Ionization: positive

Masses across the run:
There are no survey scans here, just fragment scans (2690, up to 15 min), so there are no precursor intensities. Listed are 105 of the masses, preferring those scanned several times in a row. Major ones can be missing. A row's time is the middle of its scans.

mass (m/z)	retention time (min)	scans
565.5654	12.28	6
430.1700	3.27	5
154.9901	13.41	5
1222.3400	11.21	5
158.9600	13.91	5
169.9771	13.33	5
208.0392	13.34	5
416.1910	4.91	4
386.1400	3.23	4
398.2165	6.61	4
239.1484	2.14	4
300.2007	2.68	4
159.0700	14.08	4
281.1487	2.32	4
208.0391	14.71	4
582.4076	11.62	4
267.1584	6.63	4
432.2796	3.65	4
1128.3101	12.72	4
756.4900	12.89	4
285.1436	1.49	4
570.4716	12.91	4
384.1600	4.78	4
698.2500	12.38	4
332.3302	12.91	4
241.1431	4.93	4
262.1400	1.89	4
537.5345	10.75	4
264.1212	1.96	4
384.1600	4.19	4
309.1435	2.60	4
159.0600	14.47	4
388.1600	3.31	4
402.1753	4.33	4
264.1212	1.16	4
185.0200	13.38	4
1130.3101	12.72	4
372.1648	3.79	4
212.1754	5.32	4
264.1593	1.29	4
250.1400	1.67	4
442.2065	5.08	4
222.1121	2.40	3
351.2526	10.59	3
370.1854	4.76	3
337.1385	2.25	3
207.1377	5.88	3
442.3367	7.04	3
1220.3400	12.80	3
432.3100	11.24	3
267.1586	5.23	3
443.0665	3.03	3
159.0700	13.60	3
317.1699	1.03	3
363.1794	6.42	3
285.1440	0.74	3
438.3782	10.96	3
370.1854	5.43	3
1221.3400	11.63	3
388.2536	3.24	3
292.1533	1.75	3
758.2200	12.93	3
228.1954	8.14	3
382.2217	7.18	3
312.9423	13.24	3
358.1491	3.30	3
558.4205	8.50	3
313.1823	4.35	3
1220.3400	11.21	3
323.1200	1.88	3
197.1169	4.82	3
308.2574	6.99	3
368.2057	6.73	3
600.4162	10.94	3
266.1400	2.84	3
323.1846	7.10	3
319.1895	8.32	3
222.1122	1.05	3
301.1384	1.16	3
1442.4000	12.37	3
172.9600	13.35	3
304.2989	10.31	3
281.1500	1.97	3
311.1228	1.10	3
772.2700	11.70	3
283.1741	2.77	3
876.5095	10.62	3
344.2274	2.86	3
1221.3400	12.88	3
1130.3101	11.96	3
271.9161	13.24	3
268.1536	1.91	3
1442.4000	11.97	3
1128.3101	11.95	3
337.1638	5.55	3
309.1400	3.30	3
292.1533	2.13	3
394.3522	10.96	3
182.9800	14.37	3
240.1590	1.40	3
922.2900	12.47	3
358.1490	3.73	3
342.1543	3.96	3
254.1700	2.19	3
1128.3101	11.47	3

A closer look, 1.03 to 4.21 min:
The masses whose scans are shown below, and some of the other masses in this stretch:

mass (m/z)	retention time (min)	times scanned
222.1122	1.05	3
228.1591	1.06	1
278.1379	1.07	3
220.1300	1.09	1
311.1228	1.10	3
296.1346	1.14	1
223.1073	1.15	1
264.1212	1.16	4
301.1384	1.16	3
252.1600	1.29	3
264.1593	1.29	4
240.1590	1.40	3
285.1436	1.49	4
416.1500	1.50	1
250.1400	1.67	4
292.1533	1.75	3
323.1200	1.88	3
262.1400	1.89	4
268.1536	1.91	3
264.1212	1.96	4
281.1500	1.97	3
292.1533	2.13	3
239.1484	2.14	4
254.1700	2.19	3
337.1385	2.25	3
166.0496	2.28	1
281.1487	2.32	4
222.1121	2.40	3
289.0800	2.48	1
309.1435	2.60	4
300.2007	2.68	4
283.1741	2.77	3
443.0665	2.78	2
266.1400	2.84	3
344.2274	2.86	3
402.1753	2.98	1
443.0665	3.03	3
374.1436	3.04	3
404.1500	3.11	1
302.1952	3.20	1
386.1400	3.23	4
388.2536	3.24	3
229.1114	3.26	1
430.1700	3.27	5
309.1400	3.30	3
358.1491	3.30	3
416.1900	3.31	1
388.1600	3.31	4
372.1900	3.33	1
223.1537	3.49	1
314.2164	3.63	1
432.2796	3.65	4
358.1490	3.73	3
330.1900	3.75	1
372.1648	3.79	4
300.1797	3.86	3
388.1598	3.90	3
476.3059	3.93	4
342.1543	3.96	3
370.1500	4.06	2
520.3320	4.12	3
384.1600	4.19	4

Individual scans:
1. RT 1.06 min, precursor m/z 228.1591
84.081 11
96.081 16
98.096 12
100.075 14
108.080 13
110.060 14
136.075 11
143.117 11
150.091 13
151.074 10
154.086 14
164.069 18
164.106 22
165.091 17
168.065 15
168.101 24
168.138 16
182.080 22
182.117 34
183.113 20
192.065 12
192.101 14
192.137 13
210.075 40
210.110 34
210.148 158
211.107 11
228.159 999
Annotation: The ion is C12H22NO3+. Confidence 0.98.
Peak assignments: 84.081 = C5H10N+; 96.081 = C6H10N+; 98.096 = C6H12N+; 100.075 = C5H10NO+; 108.080 = C7H10N+; 110.060 = C6H8NO+; 150.091 = C9H12NO+; 151.074 = C9H11O2+; 154.086 = C8H12NO2+ loss of C4H10O; 164.106 = C10H14NO+; 165.091 = C10H13O2+; 168.101 = C9H14NO2+ loss of C3H8O; 168.138 = C10H18NO+ loss of C2H4O2; 182.117 = C10H16NO2+ loss of C2H6O; 192.137 = C12H18NO+ loss of 2 H2O; 210.148 = C12H20NO2+ loss of H2O; 228.159 = precursor

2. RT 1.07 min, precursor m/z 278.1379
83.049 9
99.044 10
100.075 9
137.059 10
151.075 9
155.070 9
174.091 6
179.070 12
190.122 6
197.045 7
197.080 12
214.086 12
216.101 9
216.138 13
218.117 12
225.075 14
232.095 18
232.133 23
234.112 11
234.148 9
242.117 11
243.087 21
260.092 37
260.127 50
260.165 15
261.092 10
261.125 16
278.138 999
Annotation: The ion is C15H20NO4+. Confidence 1.00.
Peak assignments: 83.049 = C5H7O+; 99.044 = C5H7O2+; 100.075 = C5H10NO+; 137.059 = C8H9O2+; 151.075 = C9H11O2+; 155.070 = C8H11O3+; 174.091 = C11H12NO+; 179.070 = C10H11O3+ loss of C5H9NO; 190.122 = C12H16NO+ loss of C3H4O3; 197.080 = C10H13O4+ loss of C5H7N; 214.086 = C13H12NO2+; 216.101 = C13H14NO2+ loss of C2H6O2; 216.138 = C14H18NO+ loss of CH2O3; 218.117 = C13H16NO2+ loss of C2H4O2; 232.133 = C14H18NO2+ loss of CH2O2; 234.112 = C13H16NO3+ loss of C2H4O; 234.148 = C14H20NO2+ loss of CO2; 242.117 = C15H16NO2+ loss of 2 H2O; 260.127 = C15H18NO3+ loss of H2O; 278.138 = precursor

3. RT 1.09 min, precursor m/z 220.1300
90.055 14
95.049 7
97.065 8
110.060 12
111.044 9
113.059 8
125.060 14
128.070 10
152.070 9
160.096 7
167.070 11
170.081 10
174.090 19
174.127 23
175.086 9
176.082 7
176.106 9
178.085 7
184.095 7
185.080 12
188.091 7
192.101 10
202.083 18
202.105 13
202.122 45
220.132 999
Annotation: The ion is C13H18NO2+. Confidence 0.91.
Peak assignments: 90.055 = C3H8NO2+; 95.049 = C6H7O+; 97.065 = C6H9O+; 110.060 = C6H8NO+; 111.044 = C6H7O2+; 113.059 = C6H9O2+; 125.060 = C7H9O2+ loss of C6H9N; 128.070 = C6H10NO2+ loss of C7H8; 152.070 = C8H10NO2+ loss of C5H8; 174.127 = C12H16N+ loss of CH2O2; 176.082 = C11H12O2+•; 176.106 = C11H14NO+ loss of C2H4O; 178.085 = C10H12NO2+ loss of C3H6; 192.101 = C11H14NO2+ loss of C2H4; 202.122 = C13H16NO+ loss of H2O; 220.132 = precursor

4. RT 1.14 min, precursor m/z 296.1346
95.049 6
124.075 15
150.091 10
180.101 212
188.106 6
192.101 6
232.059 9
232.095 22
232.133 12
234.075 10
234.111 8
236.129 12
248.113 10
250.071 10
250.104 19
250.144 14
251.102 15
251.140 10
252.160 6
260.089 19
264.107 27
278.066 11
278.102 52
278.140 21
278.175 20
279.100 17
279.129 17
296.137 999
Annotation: Mass differences fit CH4O to 264.107. Small ions: 124.075 C7H10NO+.

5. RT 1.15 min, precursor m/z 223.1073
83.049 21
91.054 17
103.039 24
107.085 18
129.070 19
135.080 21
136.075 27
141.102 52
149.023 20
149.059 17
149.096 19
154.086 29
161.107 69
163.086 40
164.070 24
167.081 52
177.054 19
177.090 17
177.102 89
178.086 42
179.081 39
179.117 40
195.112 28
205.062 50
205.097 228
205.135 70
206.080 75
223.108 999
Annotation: The ion is C11H15N2O3+. Confidence 0.99.
Peak assignments: 83.049 = C5H7O+; 91.054 = C7H7+; 103.039 = C4H7O3+; 107.085 = C8H11+; 129.070 = C10H9+ loss of CH6N2O3; 135.080 = C9H11O+ loss of C2H4N2O2; 136.075 = C8H10NO+ loss of C3H5NO2; 141.102 = C7H13N2O+ loss of C4H2O2; 149.023 = C8H5O3+ loss of C3H10N2; 149.059 = C9H9O2+ loss of C2H6N2O; 149.096 = C10H13O+ loss of CH2N2O2; 154.086 = C8H12NO2+ loss of C3H3NO; 161.107 = C10H13N2+ loss of CH2O3; 163.086 = C9H11N2O+ loss of C2H4O2; 164.070 = C9H10NO2+ loss of C2H5NO; 167.081 = C8H11N2O2+ loss of C3H4O; 177.054 = C10H9O3+ loss of CH6N2; 177.102 = C10H13N2O+ loss of CH2O2; 178.086 = C10H12NO2+ loss of CH3NO; 179.081 = C9H11N2O2+ loss of C2H4O; 179.117 = C10H15N2O+ loss of CO2; 195.112 = C10H15N2O2+ loss of CO; 205.097 = C11H13N2O2+ loss of H2O; 206.080 = C11H12NO3+ loss of NH3; 223.108 = precursor

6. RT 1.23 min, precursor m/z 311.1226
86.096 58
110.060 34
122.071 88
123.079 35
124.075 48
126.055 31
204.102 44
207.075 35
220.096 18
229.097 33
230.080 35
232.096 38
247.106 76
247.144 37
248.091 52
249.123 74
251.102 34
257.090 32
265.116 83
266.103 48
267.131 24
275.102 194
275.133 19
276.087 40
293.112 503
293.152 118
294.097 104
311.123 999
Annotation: Likely formula C14H18N2O6 ([M+H]+, ion C14H19N2O6+). Confidence 0.85.
Peak assignments: 86.096 = C5H12N+; 110.060 = C6H8NO+; 123.079 = C8H11O+; 124.075 = C7H10NO+; 126.055 = C6H8NO2+; 204.102 = C12H14NO2+; 207.075 = C10H11N2O3+; 229.097 = C13H13N2O2+; 230.080 = C13H12NO3+; 232.096 = C13H14NO3+ loss of CH5NO3; 247.106 = C13H15N2O3+ loss of CH2O2 + H2O; 248.091 = C13H14NO4+ loss of CH5NO2; 249.123 = C13H17N2O3+ loss of CH2O3; 251.102 = C12H15N2O4+ loss of C2H4O2; 275.102 = C14H15N2O4+ loss of 2 H2O; 276.087 = C14H14NO5+ loss of H2O + NH3; 293.112 = C14H17N2O5+ loss of H2O; 294.097 = C14H16NO6+ loss of NH3; 311.123 = precursor

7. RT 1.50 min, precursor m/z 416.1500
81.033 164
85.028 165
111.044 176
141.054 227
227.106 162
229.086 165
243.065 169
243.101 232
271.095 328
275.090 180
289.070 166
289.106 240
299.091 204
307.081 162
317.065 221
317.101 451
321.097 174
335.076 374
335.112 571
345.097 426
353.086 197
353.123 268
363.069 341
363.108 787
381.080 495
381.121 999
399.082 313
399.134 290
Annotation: Small ions: 141.054 C7H9O3+, 111.044 C6H7O2+, 85.028 C4H5O2+, 81.033 C5H5O+.

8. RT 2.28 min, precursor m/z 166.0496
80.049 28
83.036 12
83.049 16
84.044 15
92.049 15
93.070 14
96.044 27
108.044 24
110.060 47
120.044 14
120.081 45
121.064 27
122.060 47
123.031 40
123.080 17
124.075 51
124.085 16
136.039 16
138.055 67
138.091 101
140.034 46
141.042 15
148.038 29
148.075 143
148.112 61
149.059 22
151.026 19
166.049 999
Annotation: Best ion formula, uncertain: C8H8NO3+.

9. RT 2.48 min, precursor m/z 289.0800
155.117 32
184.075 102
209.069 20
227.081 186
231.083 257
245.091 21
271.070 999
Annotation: Mass differences fit H2O to 271.070. Tentative formulas, best first: C10H19NaO6P+, score 0.67. Top candidate: [M+Na]+ of C10H19O6P. If C10H19NaO6P+: assigned ions: 271.070 C10H17NaO5P+, 227.081 C9H17NaO3P+.

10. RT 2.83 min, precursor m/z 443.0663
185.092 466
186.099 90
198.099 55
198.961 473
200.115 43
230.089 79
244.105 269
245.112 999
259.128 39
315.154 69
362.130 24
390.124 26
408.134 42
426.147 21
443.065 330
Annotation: Tentative formulas, best first: C18H20ClN2O7S+, score 0.36.

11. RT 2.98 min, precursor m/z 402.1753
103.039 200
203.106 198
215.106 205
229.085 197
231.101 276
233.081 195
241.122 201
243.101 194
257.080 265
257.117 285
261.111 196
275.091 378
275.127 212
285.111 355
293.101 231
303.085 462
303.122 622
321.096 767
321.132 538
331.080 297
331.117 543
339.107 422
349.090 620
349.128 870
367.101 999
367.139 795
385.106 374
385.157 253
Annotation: Likely formula C18H24O9 ([M+NH4]+, ion C18H28NO9+). Confidence 0.98.
Peak assignments: 103.039 = C4H7O3+; 203.106 = C13H15O2+; 215.106 = C14H15O2+; 241.122 = C16H17O2+; 243.101 = C15H15O3+; 257.080 = C15H13O4+; 257.117 = C16H17O3+; 261.111 = C15H17O4+; 275.091 = C15H15O5+; 275.127 = C16H19O4+; 285.111 = C17H17O4+; 293.101 = C15H17O6+; 303.085 = C16H15O6+; 303.122 = C17H19O5+; 321.096 = C16H17O7+; 321.132 = C17H21O6+; 331.117 = C18H19O6+; 339.107 = C16H19O8+; 349.128 = C18H21O7+ loss of 2 H2O + NH3; 367.139 = C18H23O8+ loss of H2O + NH3

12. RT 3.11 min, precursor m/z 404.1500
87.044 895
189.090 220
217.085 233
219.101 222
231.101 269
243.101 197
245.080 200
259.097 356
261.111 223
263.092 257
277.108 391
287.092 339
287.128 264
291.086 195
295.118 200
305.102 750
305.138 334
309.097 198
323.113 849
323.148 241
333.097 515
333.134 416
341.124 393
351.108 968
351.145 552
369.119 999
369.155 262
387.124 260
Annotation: Likely metal adduct ion. Confidence 0.74.

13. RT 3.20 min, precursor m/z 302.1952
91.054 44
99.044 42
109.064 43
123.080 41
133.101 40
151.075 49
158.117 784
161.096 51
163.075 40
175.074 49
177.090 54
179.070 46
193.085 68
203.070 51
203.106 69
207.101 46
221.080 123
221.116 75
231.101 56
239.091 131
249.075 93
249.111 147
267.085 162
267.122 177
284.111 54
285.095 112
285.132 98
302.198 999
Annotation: Small ions: 158.117 C8H16NO2+, 123.080 C8H11O+, 109.064 C7H9O+, 99.044 C5H7O2+, 91.054 C7H7+.

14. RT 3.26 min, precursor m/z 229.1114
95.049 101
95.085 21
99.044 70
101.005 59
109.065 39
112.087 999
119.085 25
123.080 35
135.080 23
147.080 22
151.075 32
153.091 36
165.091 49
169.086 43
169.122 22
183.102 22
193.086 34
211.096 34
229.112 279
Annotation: Small ions: 112.087 C5H10N3+, 95.049 C6H7O+. Tentative formulas, best first: C9H17N4OS+, score 0.27.

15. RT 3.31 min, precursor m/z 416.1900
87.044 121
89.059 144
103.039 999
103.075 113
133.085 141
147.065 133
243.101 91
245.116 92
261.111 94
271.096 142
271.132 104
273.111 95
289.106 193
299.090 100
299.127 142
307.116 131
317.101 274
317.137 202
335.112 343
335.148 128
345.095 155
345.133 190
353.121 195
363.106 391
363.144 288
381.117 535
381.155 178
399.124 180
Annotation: Best ion formula, uncertain: C19H30NO9+. Confidence 0.62.
Peak assignments: 87.044 = C4H7O2+; 89.059 = C4H9O2+; 103.039 = C4H7O3+; 103.075 = C5H11O2+; 147.065 = C6H11O4+; 271.096 = C16H15O4+; 271.132 = C17H19O3+; 273.111 = C16H17O4+; 289.106 = C16H17O5+; 299.090 = C17H15O5+; 299.127 = C18H19O4+; 307.116 = C16H19O6+; 317.101 = C17H17O6+; 317.137 = C18H21O5+; 335.112 = C17H19O7+; 335.148 = C18H23O6+; 345.133 = C19H21O6+; 353.121 = C17H21O8+; 363.144 = C19H23O7+ loss of 2 H2O + NH3

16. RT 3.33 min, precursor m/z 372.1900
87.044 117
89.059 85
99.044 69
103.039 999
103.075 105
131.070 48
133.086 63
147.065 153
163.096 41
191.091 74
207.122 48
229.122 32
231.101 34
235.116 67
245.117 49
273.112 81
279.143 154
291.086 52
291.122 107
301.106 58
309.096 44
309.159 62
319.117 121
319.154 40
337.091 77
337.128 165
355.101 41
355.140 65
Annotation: Small ions: 147.065 C6H11O4+, 103.075 C5H11O2+, 103.039 C4H7O3+, 99.044 C5H7O2+, 89.059 C4H9O2+, 87.044 C4H7O2+.

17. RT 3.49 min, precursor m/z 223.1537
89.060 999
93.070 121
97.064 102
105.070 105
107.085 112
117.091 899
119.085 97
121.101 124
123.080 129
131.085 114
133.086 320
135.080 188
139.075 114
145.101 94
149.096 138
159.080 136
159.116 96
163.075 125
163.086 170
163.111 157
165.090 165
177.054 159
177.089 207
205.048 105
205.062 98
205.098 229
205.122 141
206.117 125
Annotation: Small ions: 117.091 C6H13O2+, 89.060 C4H9O2+. Often a marker: 89.060 (polyethylene glycol unit); isomers are possible. Tentative formulas, best first: C10H23O5+, score 0.41.

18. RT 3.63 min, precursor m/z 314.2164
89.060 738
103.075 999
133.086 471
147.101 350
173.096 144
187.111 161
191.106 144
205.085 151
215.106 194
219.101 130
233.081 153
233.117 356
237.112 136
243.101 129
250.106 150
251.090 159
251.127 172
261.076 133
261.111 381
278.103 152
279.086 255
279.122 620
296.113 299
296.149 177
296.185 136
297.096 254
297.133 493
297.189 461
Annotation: [M+NH4]+ of C13H28O7; best candidate, uncertain: hexaethylene glycol monomethyl ether, COCCOCCOCCOCCOCCOCCO. Much of the strong signal is not assigned to this ion.

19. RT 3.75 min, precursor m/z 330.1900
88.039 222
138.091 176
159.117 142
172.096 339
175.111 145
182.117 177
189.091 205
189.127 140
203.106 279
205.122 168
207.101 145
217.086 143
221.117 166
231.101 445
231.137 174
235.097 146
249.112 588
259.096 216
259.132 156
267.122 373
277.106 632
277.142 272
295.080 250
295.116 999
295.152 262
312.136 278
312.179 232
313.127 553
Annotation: Reads as calcium adduct ion (CaC11H31N4O3Na+). Confidence 0.54.

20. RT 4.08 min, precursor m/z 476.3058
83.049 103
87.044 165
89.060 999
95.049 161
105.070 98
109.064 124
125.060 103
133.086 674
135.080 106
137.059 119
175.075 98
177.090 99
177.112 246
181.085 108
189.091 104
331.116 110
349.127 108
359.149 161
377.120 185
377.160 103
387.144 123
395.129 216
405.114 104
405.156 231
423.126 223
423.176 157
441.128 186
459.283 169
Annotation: [M+NH4]+ of C20H42O11, probably decaethylene glycol, OCCOCCOCCOCCOCCOCCOCCOCCOCCOCCO. Confidence 0.83. Class: Organooxygen compounds.
Peak assignments: 83.049 = C5H7O+; 87.044 = C4H7O2+; 89.060 = C4H9O2+ from *CCOCCO; 95.049 = C6H7O+; 105.070 = C8H9+; 109.064 = C7H9O+; 125.060 = C7H9O2+; 135.080 = C9H11O+; 137.059 = C8H9O2+; 175.075 = C11H11O2+; 177.090 = C11H13O2+; 177.112 = C8H17O4+ from *CCOCCOCCOCCO; 181.085 = C10H13O3+; 189.091 = C12H13O2+
Possible structures for C20H42O11 [M+NH4]+ (probability): decaethylene glycol, OCCOCCOCCOCCOCCOCCOCCOCCOCCOCCO 83%; not listed 17%

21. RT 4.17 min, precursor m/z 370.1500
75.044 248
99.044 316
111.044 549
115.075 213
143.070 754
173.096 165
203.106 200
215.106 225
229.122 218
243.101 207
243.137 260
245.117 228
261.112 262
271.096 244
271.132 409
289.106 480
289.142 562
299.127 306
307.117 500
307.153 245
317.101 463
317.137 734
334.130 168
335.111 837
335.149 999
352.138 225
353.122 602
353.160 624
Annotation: The ion is C17H24NO8+. Confidence 0.99.
Peak assignments: 75.044 = C3H7O2+; 99.044 = C5H7O2+; 111.044 = C6H7O2+; 115.075 = C6H11O2+; 143.070 = C7H11O3+; 173.096 = C12H13O+; 203.106 = C13H15O2+; 215.106 = C14H15O2+; 229.122 = C15H17O2+; 243.101 = C15H15O3+; 243.137 = C16H19O2+; 245.117 = C15H17O3+; 261.112 = C15H17O4+; 271.096 = C16H15O4+; 289.106 = C16H17O5+; 307.117 = C16H19O6+ loss of CH5NO2; 317.101 = C17H17O6+ loss of 2 H2O + NH3; 335.111 = C17H19O7+ loss of H2O + NH3; 352.138 = C17H22NO7+ loss of H2O; 353.122 = C17H21O8+ loss of NH3

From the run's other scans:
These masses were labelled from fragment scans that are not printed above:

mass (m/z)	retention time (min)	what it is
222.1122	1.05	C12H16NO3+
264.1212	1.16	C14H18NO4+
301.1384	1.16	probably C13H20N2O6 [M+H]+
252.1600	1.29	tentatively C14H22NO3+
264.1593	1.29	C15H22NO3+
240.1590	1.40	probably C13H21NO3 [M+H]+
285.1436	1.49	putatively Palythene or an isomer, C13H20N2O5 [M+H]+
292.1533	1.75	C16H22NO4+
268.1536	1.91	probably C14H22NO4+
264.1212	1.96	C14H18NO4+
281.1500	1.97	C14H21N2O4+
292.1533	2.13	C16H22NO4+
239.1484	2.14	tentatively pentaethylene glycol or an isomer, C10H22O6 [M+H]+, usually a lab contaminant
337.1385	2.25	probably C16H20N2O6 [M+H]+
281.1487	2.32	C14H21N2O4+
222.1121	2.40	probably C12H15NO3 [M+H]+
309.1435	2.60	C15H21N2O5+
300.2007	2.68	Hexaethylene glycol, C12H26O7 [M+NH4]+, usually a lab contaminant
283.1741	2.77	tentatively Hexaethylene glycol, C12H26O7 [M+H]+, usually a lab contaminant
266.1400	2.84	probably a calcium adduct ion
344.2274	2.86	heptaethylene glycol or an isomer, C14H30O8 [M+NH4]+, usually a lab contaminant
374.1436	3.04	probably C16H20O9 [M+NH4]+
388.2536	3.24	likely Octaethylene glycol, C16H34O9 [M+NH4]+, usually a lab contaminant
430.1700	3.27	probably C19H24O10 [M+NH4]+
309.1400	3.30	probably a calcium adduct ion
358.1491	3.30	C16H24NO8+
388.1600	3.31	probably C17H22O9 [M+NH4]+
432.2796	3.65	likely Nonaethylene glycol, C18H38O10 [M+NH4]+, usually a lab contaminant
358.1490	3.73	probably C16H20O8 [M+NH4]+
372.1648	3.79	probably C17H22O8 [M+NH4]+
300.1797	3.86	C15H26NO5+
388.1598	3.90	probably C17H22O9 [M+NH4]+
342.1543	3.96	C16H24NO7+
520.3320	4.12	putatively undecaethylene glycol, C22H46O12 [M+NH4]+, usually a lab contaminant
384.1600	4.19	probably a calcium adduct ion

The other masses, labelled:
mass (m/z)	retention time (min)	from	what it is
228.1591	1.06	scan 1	C12H22NO3+
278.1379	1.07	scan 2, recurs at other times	C15H20NO4+ (perhaps background, or a peak's tail)
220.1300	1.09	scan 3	C13H18NO2+
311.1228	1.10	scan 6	probably C14H18N2O6 [M+H]+
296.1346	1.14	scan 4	unknown
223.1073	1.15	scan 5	C11H15N2O3+
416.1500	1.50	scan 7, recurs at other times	unknown (perhaps background, or a peak's tail)
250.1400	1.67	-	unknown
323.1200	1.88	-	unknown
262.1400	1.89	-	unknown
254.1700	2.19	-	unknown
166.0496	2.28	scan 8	tentatively C8H8NO3+
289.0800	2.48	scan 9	unknown
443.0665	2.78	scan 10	unknown
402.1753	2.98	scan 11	probably C18H24O9 [M+NH4]+
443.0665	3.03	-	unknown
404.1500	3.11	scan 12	probably a metal adduct ion
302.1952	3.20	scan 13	unknown
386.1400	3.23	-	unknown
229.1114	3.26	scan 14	unknown
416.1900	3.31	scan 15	tentatively C19H30NO9+
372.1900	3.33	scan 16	unknown
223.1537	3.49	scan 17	unknown
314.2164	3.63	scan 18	tentatively hexaethylene glycol monomethyl ether, C13H28O7 [M+NH4]+ (the spectrum may be mixed), usually a lab contaminant
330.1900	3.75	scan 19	probably a calcium adduct ion
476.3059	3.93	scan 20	likely decaethylene glycol, C20H42O11 [M+NH4]+, usually a lab contaminant
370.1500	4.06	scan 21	C17H24NO8+